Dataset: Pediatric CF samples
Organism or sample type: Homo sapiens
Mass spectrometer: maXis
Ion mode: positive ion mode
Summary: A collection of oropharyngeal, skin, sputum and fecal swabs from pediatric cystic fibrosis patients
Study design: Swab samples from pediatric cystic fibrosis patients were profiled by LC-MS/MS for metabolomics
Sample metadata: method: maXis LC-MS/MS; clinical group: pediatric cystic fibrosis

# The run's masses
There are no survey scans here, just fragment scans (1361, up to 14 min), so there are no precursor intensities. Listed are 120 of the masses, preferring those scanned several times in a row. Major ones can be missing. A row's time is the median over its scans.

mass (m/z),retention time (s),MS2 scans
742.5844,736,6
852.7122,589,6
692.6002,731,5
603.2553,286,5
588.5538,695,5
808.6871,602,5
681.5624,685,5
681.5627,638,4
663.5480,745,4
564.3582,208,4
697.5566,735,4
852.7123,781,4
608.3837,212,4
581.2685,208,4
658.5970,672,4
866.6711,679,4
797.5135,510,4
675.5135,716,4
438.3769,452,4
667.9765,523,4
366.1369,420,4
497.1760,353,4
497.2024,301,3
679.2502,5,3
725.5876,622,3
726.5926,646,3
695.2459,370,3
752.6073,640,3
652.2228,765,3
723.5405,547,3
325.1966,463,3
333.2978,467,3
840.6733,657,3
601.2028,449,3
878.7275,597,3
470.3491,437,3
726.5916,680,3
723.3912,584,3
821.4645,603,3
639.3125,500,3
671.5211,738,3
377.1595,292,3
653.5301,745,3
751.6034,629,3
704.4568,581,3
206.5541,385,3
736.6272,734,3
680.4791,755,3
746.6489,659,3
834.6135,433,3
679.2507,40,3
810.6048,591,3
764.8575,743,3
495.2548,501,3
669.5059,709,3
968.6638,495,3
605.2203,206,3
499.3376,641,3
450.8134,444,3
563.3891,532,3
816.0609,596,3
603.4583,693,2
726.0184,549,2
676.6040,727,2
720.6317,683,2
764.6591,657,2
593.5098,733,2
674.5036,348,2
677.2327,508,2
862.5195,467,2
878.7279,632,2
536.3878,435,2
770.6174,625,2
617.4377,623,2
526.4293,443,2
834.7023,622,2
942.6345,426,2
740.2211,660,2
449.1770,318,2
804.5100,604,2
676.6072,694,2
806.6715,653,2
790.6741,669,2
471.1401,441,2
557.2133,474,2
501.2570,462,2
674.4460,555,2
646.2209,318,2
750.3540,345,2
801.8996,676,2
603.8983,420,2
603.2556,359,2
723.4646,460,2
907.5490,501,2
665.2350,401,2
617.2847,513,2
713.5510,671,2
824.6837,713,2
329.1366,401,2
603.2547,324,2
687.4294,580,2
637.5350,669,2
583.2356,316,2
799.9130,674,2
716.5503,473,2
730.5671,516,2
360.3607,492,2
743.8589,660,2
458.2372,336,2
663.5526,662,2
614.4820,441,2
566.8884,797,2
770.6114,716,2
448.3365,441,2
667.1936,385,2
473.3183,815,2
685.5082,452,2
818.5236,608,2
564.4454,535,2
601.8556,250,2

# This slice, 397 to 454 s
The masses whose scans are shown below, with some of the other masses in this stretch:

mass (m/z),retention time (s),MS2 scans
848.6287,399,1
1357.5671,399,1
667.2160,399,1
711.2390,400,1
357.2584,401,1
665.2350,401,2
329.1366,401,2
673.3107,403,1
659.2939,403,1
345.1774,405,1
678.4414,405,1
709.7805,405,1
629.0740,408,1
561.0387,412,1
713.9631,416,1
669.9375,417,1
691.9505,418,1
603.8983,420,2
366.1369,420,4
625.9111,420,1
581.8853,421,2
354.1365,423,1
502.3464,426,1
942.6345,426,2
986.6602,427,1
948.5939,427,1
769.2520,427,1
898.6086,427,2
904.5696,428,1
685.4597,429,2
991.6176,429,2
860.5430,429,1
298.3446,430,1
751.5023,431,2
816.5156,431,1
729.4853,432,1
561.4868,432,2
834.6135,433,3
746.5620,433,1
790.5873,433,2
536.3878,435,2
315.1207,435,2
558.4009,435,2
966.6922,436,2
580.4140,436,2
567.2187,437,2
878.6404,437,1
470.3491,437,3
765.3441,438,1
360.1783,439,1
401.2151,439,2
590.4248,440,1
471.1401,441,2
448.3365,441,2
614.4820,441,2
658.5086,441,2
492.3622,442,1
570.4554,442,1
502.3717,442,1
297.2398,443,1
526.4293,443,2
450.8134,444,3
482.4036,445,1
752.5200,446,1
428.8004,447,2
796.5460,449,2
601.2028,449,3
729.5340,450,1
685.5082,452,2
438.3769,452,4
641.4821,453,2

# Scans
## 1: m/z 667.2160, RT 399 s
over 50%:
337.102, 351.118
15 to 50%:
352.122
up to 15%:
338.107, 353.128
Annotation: Tentative formulas, best first: C26H39N2O18+ 0.22. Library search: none.

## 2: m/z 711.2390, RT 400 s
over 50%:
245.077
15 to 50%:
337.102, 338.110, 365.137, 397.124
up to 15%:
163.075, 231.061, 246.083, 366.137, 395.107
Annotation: Best ion formula, uncertain: C38H40NaO12+. This scan alone may not settle the call. Estimated probability 0.76.
Fragment ions:
  397.124 = C20H22NaO7+
  365.137 = C22H21O5+
  338.110 = C18H19NaO5+•
  245.077 = C12H14NaO4+
  231.061 = C11H12NaO4+
  163.075 = C10H11O2+

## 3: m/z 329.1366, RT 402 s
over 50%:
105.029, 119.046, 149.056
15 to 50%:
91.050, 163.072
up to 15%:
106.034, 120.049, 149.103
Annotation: C19H21O5+; most likely C19H20O5 as [M+H]+. No structure assigned. Some main peaks are unassigned, so the spectrum may be mixed.

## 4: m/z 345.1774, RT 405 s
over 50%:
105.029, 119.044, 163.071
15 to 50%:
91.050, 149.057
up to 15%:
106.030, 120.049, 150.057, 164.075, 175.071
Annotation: Best ion formula, uncertain: C19H25N2O4+. Estimated probability 0.74.
Fragment ions:
  175.071 = C6H11N2O4+
  163.071 = C5H11N2O4+
  119.044 = C3H7N2O3+
  105.029 = C2H5N2O3+
  91.050 = C2H7N2O2+

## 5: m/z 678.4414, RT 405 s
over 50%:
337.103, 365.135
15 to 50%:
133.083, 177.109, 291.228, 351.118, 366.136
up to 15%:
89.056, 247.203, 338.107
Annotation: Best ion formula, uncertain: C34H64NO12+. The call may need more than this one scan.

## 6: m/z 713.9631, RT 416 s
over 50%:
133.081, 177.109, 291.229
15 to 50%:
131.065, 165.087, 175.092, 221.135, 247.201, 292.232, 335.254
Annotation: No formula scored well. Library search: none.

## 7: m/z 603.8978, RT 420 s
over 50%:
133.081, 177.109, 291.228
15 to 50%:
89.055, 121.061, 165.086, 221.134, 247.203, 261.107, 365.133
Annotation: No formula scored well. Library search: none.

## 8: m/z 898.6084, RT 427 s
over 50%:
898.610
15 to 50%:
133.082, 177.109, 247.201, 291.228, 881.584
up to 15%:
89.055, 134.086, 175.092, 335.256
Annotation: Best ion formula, uncertain: C45H88NO16+. This scan alone may not settle the call. Some main peaks are unassigned, so the spectrum may be mixed.

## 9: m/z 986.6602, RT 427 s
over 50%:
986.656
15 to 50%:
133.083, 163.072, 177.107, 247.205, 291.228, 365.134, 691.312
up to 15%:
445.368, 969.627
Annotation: Best ion formula, uncertain: C49H96NO18+. This scan alone may not settle the call.

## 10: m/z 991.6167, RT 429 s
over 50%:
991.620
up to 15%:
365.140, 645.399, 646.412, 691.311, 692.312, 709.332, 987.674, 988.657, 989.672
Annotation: Best ion formula, uncertain: C49H92NaO18+. Another ion of the same compound would help confirm this.

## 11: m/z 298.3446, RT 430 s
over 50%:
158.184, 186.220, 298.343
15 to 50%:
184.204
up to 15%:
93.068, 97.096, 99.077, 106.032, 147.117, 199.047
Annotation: No formula scored well. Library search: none.

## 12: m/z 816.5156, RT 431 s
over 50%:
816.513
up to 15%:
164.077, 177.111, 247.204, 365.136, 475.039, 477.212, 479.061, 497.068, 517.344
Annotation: Best ion formula, uncertain: C46H75NO9P+. This scan alone may not settle the call.

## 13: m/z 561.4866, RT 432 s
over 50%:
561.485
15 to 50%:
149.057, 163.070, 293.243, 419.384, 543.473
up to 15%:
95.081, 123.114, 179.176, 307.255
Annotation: Best ion formula, uncertain: C36H65O4+.

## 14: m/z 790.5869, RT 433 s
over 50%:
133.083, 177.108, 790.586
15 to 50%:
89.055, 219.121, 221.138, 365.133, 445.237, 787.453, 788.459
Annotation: Best ion formula, uncertain: C39H84NO14+. Some main peaks are unassigned, so the spectrum may be mixed.

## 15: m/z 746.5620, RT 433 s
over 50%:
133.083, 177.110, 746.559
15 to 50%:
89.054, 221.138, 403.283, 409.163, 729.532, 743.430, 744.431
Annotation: Best ion formula, uncertain: C37H80NO13+. This scan alone may not settle the call. Some main peaks are unassigned, so the spectrum may be mixed.

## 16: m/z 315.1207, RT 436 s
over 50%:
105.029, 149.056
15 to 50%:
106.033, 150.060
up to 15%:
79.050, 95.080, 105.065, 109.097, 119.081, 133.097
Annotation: Best ion formula, uncertain: C18H19O5+. Some main peaks are unassigned, so the spectrum may be mixed.

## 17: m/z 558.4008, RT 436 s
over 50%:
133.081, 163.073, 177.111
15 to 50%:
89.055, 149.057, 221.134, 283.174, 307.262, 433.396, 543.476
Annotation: No formula scored well. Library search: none.

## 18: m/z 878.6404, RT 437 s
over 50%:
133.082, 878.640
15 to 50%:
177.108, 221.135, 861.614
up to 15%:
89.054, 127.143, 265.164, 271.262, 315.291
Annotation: Best ion formula, uncertain: C43H92NO16+. This scan alone may not settle the call.

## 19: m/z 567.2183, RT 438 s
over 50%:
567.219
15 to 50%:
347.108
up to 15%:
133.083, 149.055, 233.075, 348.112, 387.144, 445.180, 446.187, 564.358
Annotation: C29H36NaO10+; most likely C29H36O10 as [M+Na]+. No structure assigned. Estimated probability 0.83.
Fragment ions:
  567.219 = precursor
  445.180 = C22H30NaO8+
  387.144 = C21H23O7+
  347.108 = C16H20NaO7+

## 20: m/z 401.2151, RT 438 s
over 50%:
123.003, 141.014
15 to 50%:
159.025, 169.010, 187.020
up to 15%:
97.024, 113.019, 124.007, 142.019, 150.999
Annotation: C20H33O8+; most likely C20H32O8 as [M+H]+. No structure assigned. Some main peaks are unassigned, so the spectrum may be mixed.

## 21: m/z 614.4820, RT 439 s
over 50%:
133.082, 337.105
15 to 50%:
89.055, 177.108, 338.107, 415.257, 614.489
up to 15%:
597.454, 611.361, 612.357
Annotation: Best ion formula, uncertain: C31H68NO10+. This scan alone may not settle the call. Some main peaks are unassigned, so the spectrum may be mixed.

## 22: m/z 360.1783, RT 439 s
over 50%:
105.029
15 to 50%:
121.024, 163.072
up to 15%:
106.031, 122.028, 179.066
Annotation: Best ion formula, uncertain: C20H26NO5+. Another ion of the same compound would help confirm this. Some main peaks are unassigned, so the spectrum may be mixed.

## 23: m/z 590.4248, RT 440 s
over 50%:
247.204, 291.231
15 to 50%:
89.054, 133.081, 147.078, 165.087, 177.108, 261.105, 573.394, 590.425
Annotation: Composition C31H60NO9+; not identified further. This scan alone may not settle the call.

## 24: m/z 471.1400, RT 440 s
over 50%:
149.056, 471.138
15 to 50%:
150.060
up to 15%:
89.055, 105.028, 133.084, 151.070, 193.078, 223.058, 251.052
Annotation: Best ion formula, uncertain: C23H28KO8+. This scan alone may not settle the call. Some main peaks are unassigned, so the spectrum may be mixed.

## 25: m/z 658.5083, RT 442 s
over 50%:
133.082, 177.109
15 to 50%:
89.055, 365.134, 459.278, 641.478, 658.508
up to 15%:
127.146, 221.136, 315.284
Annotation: Composition C33H72NO11+; not identified further. This scan alone may not settle the call. Some main peaks are unassigned, so the spectrum may be mixed.

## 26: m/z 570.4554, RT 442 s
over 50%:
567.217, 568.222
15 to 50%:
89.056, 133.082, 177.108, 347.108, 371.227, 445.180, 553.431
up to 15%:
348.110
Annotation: Best ion formula, uncertain: C29H64NO9+. This scan alone may not settle the call. Some main peaks are unassigned, so the spectrum may be mixed.

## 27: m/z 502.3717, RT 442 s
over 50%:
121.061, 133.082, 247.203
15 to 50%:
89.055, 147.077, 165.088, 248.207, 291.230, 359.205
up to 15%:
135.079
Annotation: Composition C27H52NO7+; not identified further. This scan alone may not settle the call. Some main peaks are unassigned, so the spectrum may be mixed.

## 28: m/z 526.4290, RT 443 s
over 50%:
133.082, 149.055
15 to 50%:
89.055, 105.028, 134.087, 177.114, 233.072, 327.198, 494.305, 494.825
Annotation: Best ion formula, uncertain: C27H60NO8+. This scan alone may not settle the call. Some main peaks are unassigned, so the spectrum may be mixed.

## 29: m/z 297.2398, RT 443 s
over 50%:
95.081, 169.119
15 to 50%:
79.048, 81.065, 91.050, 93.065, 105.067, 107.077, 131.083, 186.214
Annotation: Best ion formula, uncertain: C18H33O3+. This scan alone may not settle the call. Some main peaks are unassigned, so the spectrum may be mixed.

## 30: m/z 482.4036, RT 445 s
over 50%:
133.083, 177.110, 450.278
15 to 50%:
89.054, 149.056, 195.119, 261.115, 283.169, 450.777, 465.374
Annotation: Composition C25H56NO7+; not identified further. This scan alone may not settle the call. Some main peaks are unassigned, so the spectrum may be mixed.

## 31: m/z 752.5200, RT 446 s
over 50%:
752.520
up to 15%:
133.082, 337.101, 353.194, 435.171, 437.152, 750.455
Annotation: Best ion formula, uncertain: C42H75NO8P+. This scan alone may not settle the call.

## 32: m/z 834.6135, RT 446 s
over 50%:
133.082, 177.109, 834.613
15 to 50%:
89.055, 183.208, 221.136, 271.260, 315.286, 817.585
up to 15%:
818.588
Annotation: Best ion formula, uncertain: C41H88NO15+. This scan alone may not settle the call. Some main peaks are unassigned, so the spectrum may be mixed.

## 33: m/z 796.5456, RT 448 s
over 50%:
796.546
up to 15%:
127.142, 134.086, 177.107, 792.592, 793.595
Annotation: Best ion formula, uncertain: C44H79NO9P+. This scan alone may not settle the call.

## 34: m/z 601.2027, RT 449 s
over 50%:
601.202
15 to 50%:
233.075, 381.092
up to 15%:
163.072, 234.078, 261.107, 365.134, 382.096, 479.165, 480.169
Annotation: Best ion formula, uncertain: C32H34NaO10+. This scan alone may not settle the call. Estimated probability 0.81.
Fragment ions:
  601.202 = precursor
  479.165 = C25H28NaO8+
  381.092 = C19H18NaO7+
  365.134 = C20H22NaO5+
  163.072 = C8H12NaO2+

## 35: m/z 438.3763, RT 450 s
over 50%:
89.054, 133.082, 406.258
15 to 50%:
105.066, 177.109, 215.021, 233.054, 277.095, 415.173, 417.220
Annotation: Best ion formula, uncertain: C23H52NO6+. This scan alone may not settle the call. Some main peaks are unassigned, so the spectrum may be mixed.

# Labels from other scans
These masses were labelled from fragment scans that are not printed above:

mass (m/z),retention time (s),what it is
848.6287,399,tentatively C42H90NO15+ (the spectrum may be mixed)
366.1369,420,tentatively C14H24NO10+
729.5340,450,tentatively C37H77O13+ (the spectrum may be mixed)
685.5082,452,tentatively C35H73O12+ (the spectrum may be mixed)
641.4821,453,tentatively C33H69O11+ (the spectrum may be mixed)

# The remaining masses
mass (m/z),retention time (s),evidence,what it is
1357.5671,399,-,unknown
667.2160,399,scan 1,unknown
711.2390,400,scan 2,tentatively C38H40NaO12+
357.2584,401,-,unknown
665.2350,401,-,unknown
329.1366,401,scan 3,probably C19H20O5 [M+H]+ (the spectrum may be mixed)
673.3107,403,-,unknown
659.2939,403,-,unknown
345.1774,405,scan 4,tentatively C19H25N2O4+
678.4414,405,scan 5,tentatively C34H64NO12+
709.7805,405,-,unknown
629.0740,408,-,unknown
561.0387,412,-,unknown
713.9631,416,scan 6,unknown
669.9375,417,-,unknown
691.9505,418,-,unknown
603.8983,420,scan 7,unknown
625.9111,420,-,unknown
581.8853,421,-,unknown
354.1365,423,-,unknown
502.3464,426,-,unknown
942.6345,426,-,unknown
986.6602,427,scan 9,tentatively C49H96NO18+
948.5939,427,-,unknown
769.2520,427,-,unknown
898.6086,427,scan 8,tentatively C45H88NO16+ (the spectrum may be mixed)
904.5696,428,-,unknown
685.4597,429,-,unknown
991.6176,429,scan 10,tentatively C49H92NaO18+
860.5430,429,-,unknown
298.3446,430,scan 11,unknown
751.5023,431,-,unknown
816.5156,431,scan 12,tentatively C46H75NO9P+
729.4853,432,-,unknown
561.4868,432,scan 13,tentatively C36H65O4+
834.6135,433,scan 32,tentatively C41H88NO15+ (the spectrum may be mixed)
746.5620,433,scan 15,tentatively C37H80NO13+ (the spectrum may be mixed)
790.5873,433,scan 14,tentatively C39H84NO14+ (the spectrum may be mixed)
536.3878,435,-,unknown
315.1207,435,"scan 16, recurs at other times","tentatively C18H19O5+ (the spectrum may be mixed) (perhaps background, or a peak's tail)"
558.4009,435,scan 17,unknown
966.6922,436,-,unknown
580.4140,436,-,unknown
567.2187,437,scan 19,probably C29H36O10 [M+Na]+
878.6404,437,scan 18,tentatively C43H92NO16+
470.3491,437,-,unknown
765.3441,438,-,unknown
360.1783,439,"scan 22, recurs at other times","tentatively C20H26NO5+ (the spectrum may be mixed) (perhaps background, or a peak's tail)"
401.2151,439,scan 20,probably C20H32O8 [M+H]+ (the spectrum may be mixed)
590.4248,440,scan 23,probably C31H60NO9+
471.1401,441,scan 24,tentatively C23H28KO8+ (the spectrum may be mixed)
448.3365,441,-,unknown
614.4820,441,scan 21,"tentatively C31H68NO10+ (the spectrum may be mixed), in a PEG-type series, so probably a contaminant"
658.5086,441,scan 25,"probably C33H72NO11+ (the spectrum may be mixed), in a PEG-type series, so probably a contaminant"
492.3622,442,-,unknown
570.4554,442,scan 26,"tentatively C29H64NO9+ (the spectrum may be mixed), in a PEG-type series, so probably a contaminant"
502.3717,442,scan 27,probably C27H52NO7+ (the spectrum may be mixed)
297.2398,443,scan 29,tentatively C18H33O3+ (the spectrum may be mixed)
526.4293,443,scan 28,"tentatively C27H60NO8+ (the spectrum may be mixed), in a PEG-type series, so probably a contaminant"
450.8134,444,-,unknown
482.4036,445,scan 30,"probably C25H56NO7+ (the spectrum may be mixed), in a PEG-type series, so probably a contaminant"
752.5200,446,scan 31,tentatively C42H75NO8P+
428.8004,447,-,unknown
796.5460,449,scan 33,tentatively C44H79NO9P+
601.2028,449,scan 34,tentatively C32H34NaO10+
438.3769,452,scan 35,"tentatively C23H52NO6+ (the spectrum may be mixed), in a PEG-type series, so probably a contaminant"